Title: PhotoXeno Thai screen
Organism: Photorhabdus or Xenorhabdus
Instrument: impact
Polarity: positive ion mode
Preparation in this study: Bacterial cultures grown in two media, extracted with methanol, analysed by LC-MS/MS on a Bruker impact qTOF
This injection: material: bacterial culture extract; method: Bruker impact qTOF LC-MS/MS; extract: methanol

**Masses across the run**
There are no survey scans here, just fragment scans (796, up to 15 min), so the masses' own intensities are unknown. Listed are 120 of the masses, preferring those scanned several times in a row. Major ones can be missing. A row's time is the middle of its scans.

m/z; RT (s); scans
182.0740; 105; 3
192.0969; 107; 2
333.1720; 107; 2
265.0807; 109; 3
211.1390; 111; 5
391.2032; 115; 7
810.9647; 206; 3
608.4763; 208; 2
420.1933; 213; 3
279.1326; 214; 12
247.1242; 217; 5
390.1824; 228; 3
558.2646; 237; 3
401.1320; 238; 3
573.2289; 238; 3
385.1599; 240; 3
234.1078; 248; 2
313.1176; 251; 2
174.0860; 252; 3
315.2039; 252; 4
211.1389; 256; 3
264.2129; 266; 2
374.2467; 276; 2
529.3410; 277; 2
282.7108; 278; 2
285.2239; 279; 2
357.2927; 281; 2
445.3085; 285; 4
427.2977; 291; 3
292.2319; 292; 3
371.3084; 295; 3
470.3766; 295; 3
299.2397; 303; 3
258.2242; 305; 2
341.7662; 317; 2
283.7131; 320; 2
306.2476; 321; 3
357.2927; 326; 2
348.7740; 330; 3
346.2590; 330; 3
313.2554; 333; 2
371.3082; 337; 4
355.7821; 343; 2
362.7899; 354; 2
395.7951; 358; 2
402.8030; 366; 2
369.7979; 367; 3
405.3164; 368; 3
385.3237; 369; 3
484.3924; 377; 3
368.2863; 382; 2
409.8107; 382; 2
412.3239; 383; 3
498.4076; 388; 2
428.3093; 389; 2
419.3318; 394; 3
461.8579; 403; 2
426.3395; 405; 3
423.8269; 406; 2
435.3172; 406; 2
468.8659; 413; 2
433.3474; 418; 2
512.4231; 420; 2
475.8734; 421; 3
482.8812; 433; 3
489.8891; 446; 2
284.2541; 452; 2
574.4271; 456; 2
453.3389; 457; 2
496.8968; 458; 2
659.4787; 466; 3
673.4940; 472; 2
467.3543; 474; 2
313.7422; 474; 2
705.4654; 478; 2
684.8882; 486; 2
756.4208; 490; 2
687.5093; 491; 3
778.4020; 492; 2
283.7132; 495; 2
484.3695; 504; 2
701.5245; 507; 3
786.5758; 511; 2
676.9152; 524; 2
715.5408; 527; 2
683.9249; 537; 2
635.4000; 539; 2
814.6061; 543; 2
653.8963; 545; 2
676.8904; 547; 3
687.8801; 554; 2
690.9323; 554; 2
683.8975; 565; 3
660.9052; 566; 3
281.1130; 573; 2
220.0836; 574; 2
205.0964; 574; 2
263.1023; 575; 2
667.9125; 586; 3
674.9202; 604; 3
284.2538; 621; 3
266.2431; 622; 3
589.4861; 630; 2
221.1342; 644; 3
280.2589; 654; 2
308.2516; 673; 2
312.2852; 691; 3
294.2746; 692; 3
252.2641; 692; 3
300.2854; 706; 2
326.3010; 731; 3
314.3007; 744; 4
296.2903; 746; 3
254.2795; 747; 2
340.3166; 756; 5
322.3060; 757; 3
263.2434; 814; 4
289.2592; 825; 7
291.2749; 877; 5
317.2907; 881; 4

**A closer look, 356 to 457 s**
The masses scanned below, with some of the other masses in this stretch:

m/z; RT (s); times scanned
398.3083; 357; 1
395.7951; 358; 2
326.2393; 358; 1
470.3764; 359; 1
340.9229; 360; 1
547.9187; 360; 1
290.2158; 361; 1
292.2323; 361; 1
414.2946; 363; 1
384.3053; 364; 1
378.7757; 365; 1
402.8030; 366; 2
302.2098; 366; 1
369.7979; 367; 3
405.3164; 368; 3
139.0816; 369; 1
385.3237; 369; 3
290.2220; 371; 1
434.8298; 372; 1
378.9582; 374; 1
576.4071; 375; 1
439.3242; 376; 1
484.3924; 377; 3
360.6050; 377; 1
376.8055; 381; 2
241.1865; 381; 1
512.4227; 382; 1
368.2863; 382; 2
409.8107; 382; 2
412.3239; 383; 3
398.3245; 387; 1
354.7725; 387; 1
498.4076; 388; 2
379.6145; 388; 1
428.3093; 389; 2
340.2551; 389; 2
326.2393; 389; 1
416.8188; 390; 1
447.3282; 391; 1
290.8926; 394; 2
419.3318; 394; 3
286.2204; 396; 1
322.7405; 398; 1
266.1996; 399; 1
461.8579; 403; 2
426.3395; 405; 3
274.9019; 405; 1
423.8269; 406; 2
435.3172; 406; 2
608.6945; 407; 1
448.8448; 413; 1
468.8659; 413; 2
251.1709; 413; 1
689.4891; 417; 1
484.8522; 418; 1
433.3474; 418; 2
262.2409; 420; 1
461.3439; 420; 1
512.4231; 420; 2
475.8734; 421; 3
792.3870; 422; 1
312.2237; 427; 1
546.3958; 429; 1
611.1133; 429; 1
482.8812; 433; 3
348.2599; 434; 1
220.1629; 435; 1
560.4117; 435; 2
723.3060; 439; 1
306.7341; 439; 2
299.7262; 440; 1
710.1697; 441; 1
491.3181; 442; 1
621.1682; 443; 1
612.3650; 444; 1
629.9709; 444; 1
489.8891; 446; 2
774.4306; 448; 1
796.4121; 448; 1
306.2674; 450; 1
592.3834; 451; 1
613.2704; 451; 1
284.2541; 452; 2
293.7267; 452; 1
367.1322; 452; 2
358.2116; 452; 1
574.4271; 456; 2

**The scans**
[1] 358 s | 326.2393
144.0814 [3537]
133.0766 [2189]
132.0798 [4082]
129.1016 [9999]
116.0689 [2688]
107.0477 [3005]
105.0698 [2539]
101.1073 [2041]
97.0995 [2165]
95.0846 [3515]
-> Small ions: 116.0689 C5H10NO2+, 101.1073 C5H13N2+, 97.0995 C7H13+. Formula candidates: C17H32N3O3+ 0.10.

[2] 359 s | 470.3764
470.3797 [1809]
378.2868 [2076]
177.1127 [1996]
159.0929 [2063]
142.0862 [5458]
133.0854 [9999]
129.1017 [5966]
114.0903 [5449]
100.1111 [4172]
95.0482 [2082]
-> Small ions: 100.1111 C6H14N+.

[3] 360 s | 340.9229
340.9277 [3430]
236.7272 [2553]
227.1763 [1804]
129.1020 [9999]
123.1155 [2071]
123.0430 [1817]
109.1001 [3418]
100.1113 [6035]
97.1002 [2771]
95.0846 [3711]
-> Small ions: 100.1113 C6H14N+, 97.1002 C7H13+.

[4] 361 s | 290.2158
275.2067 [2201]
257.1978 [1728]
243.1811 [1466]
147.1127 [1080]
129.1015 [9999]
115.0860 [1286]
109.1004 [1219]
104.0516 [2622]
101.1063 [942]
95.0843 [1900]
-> Small ions: 115.0860 C5H11N2O+, 101.1063 C5H13N2+.

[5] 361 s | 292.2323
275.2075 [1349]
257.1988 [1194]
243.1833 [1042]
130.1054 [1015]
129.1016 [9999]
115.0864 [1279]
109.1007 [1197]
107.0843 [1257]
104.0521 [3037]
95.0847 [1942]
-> Losses from the precursor: NH3 to 275.2075. Small ions: 115.0864 C5H11N2O+.

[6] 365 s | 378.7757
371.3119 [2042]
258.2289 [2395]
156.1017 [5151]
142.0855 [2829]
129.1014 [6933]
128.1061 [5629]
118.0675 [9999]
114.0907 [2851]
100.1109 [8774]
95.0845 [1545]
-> Small ions: 100.1109 C6H14N+.

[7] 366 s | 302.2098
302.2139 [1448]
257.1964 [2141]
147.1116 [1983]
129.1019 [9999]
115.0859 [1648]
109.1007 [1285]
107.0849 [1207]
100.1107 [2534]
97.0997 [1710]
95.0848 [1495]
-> Small ions: 115.0859 C5H11N2O+, 100.1107 C6H14N+, 97.0997 C7H13+.

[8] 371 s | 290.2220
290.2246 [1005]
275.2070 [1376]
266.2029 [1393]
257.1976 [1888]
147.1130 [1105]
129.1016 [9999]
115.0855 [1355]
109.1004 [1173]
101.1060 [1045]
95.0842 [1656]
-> Small ions: 115.0855 C5H11N2O+, 101.1060 C5H13N2+. Formula candidates: C17H28N3O+ 0.15.

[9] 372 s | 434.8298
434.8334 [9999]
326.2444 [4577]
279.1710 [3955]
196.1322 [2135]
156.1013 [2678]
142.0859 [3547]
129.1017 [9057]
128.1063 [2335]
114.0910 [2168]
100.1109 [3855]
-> Small ions: 100.1109 C6H14N+.

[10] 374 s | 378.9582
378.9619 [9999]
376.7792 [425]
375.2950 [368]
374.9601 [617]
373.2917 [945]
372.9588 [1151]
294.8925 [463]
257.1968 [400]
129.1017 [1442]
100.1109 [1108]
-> Small ions: 100.1109 C6H14N+.

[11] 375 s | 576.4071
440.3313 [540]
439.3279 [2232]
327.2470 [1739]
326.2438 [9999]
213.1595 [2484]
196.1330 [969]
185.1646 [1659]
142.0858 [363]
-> C31H54N5O5+; most likely C31H53N5O5 as [M+H]+. No structure assigned. Estimated probability 0.79. Class: Carboxylic acids and derivatives.
Candidates for C31H53N5O5 [M+H]+, with the chance of each:
- CNC(C(=O)NC(C(=O)N(C)C(C(=O)N(C)C(C(=O)NCCc1ccc(O)cc1)C(C)C)C(C)C)C(C)C)C(C)C, p=22%
- CNC(C(=O)NC(C(=O)N(C)C(C(=O)N(C)C(C(=O)NCCc1ccccc1O)C(C)C)C(C)C)C(C)C)C(C)C (in silico), p=6%
- other, p=72%

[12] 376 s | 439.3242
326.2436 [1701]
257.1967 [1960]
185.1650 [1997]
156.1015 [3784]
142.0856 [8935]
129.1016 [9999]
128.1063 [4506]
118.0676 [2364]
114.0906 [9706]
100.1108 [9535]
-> Small ions: 100.1108 C6H14N+.

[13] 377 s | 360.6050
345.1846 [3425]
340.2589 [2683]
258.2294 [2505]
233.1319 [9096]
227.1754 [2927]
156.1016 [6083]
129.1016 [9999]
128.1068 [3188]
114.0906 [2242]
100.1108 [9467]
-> Small ions: 100.1108 C6H14N+.

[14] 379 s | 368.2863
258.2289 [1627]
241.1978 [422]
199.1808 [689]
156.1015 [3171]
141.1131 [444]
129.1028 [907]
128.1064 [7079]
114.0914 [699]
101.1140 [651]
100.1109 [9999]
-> Small ions: 100.1109 C6H14N+. Formula candidates: C20H38N3O3+ 0.15.

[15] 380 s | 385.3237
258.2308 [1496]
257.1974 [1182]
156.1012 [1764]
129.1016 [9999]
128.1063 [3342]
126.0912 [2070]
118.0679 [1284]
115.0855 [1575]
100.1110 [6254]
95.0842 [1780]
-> Small ions: 115.0855 C5H11N2O+, 100.1110 C6H14N+.

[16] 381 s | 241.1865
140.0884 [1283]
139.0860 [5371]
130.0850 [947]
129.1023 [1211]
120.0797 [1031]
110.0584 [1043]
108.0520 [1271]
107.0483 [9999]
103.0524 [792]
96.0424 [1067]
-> No annotation.

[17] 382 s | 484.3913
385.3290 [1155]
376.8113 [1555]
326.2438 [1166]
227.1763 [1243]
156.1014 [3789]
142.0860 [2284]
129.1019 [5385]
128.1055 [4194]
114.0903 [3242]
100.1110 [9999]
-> Small ions: 100.1110 C6H14N+.

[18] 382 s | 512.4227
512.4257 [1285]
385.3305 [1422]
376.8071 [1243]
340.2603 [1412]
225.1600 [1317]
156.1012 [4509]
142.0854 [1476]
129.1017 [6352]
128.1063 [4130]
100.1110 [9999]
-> Small ions: 100.1110 C6H14N+.

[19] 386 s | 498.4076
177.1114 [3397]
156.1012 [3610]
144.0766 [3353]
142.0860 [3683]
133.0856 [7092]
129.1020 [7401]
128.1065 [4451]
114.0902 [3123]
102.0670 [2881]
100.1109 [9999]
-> Small ions: 100.1109 C6H14N+.

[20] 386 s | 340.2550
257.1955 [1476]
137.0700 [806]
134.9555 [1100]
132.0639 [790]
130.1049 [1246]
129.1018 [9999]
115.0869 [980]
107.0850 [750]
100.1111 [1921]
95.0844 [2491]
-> Small ions: 132.0639 C5H10NO3+, 115.0869 C5H11N2O+, 100.1111 C6H14N+. Formula candidates: C18H34N3O3+ 0.09.

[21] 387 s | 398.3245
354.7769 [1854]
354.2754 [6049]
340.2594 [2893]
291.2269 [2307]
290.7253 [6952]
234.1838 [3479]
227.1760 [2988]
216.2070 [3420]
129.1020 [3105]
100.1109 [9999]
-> Small ions: 100.1109 C6H14N+.

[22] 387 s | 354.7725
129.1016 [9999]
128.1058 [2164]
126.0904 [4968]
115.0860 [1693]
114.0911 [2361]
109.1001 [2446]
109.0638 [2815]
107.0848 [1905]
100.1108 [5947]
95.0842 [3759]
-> Small ions: 115.0860 C5H11N2O+, 100.1108 C6H14N+.

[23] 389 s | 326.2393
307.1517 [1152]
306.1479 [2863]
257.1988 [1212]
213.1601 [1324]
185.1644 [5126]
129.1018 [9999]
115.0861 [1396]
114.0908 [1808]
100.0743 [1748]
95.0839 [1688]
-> Small ions: 115.0861 C5H11N2O+.

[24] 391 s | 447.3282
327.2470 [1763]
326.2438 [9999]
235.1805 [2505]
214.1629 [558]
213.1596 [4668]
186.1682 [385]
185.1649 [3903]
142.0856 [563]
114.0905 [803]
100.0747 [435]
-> C25H43N4O3+; most likely C25H42N4O3 as [M+H]+. No structure assigned. Estimated probability 0.89.
Candidates for C25H42N4O3 [M+H]+, with the chance of each:
- CNC(C(=O)NC(C(=O)N(C)C(C(=O)NCCc1ccccc1)C(C)C)C(C)C)C(C)C, p=45%
- CC(C)C(N)C(=O)N(C)C(C(=O)N(C)C(C(=O)NCCc1ccccc1)C(C)C)C(C)C (in silico), p=5%
- other, p=50%

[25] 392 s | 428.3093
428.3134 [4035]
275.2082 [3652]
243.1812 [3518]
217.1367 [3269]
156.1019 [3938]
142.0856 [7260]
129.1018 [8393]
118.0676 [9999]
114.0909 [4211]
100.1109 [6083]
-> Small ions: 100.1109 C6H14N+.

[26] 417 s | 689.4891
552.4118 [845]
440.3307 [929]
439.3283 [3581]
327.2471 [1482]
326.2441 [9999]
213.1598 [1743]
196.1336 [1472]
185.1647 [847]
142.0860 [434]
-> Fragments: 213.1598 C11H21N2O2+, 196.1336 C11H18NO2+, 185.1647 C10H21N2O+, 142.0860 C7H12NO2+. C37H65N6O6+; most likely C37H64N6O6 as [M+H]+. No structure assigned. Estimated probability 0.71.
Candidates for C37H64N6O6 [M+H]+, with the chance of each:
- CNC(C(=O)NC(C(=O)N(C)C(C(=O)N(C)C(C(=O)N(C)C(C(=O)NCCc1ccc(O)cc1)C(C)C)C(C)C)C(C)C)C(C)C)C(C)C, p=8%
- CNC(C(=O)NC(C(=O)N(C)C(C(=O)N(C)C(C(=O)N(C)C(C(=O)NCC(O)c1ccccc1)C(C)C)C(C)C)C(C)C)C(C)C)C(C)C, p=7%
- CNC(C(=O)NC(C(=O)N(C)C(C(=O)N(C)C(C(=O)N(C)C(C(=O)NCCc1ccccc1O)C(C)C)C(C)C)C(C)C)C(C)C)C(C)C (in silico), p=5%
- CNC(C(=O)NC(C(=O)N(C)C(C(=O)N(C)C(C(=O)N(C)C(C(=O)NCCc1cccc(O)c1)C(C)C)C(C)C)C(C)C)C(C)C)C(C)C (in silico), p=3%
- other, p=77%

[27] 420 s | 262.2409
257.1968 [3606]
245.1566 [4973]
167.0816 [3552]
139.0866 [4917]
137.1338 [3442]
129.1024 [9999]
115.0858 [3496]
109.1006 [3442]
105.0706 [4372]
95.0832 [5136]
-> No annotation.

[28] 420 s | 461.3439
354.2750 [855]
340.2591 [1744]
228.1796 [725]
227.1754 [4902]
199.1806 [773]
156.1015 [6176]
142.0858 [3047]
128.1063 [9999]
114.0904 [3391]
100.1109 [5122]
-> C26H45N4O3+; most likely C26H44N4O3 as [M+H]+. No structure assigned. This scan alone may not settle the call. Estimated probability 0.73.

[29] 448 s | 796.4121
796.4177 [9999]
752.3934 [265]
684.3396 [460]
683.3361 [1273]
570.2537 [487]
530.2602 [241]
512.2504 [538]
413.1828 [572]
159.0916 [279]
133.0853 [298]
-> C38H59N7NaO10+; most likely C38H59N7O10 as [M+Na]+. No structure assigned. Another ion of the same compound would help confirm this. Estimated probability 0.73.

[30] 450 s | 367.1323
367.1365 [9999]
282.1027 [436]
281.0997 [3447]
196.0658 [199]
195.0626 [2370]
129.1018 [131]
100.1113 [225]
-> Composition C16H24NaO8+; not identified further. Estimated probability 0.97.

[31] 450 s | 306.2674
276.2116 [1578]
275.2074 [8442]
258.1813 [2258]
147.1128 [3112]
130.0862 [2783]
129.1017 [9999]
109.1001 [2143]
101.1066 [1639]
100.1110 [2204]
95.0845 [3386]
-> Small ions: 101.1066 C5H13N2+, 100.1110 C6H14N+.

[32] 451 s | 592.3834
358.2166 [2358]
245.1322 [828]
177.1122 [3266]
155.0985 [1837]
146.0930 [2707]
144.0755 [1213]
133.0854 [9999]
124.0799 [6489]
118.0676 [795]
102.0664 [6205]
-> C31H54N5O4S+; most likely C31H53N5O4S as [M+H]+. No structure assigned. Estimated probability 0.87. Class: Carboxylic acids and derivatives. This scan alone may not settle the call.

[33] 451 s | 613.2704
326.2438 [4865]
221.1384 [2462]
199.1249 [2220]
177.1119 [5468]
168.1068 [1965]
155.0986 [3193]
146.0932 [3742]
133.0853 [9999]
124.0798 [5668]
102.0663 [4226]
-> C33H37N6O6+; most likely C33H36N6O6 as [M+H]+. No structure assigned. This scan alone may not settle the call. Estimated probability 0.76.

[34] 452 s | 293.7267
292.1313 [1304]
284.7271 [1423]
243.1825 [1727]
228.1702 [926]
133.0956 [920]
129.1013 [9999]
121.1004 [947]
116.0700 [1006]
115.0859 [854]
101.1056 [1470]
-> Unassigned.

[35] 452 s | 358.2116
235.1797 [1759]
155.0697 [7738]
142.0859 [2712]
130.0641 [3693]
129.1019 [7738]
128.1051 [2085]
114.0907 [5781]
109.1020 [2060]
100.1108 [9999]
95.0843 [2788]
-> Small ions: 109.1020 C8H13+, 100.1108 C6H14N+. Formula candidates: C20H28N3O3+ 0.17.

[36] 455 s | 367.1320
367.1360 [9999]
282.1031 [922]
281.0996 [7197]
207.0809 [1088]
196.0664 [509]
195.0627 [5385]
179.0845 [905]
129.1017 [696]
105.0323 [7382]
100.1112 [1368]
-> Peaks explained: 207.0809 C15H11O+, 179.0845 C14H11+. Best ion formula, uncertain: C16H24NaO8+. Estimated probability 0.81.

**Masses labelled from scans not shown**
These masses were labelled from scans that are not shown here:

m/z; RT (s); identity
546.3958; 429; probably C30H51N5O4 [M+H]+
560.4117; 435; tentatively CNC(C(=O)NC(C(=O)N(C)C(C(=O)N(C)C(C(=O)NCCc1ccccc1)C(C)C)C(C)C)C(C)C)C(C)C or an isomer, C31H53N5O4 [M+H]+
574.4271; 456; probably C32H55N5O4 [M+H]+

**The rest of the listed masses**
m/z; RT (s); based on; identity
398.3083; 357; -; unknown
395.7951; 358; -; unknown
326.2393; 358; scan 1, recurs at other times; unknown (perhaps background, or a peak's tail)
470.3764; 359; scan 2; unknown
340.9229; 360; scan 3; unknown
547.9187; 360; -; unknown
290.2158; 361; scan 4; unknown
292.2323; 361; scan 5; unknown
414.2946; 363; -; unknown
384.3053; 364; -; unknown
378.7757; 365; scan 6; unknown
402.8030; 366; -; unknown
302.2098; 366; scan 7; unknown
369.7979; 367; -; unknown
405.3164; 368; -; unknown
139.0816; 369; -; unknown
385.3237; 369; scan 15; unknown
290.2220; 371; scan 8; unknown
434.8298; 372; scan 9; unknown
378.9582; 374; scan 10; unknown
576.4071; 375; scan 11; probably C31H53N5O5 [M+H]+
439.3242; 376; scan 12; unknown
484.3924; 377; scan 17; unknown
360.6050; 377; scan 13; unknown
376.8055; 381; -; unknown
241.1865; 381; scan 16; unknown
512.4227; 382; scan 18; unknown
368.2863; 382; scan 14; unknown
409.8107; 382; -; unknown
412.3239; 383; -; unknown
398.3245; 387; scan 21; unknown
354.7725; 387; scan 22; unknown
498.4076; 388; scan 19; unknown
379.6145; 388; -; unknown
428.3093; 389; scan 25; unknown
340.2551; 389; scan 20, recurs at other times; unknown (perhaps background, or a peak's tail)
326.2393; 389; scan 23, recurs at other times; unknown (perhaps background, or a peak's tail)
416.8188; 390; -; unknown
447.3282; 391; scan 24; probably C25H42N4O3 [M+H]+
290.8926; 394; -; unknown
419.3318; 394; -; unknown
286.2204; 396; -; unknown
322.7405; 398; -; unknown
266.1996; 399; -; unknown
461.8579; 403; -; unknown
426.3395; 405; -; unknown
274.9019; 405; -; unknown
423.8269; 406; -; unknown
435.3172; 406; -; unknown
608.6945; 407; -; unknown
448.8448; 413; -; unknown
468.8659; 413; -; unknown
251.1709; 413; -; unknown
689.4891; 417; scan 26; probably C37H64N6O6 [M+H]+
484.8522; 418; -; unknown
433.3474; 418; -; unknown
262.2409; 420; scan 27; unknown
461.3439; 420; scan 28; probably C26H44N4O3 [M+H]+
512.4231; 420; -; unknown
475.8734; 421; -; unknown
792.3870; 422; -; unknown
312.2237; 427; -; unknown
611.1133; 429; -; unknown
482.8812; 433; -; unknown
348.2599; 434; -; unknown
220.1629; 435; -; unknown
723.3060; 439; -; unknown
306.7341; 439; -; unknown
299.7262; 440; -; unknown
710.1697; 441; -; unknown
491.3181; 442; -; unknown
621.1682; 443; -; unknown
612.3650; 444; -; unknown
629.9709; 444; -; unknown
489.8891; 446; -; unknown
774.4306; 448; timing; probably [M+H]+ of the molecule that gives 796.4121 (C38H59N7O10)
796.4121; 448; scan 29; probably C38H59N7O10 [M+Na]+
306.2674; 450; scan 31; unknown
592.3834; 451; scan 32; probably C31H53N5O4S [M+H]+
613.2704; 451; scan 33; probably C33H36N6O6 [M+H]+
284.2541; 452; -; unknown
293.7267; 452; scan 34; unknown
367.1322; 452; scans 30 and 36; C16H24NaO8+
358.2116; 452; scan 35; unknown

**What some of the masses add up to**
- At 448 s, 2 masses probably come from one molecule, C38H59N7O10: 796.4121 [M+Na]+ and 774.4306 [M+H]+.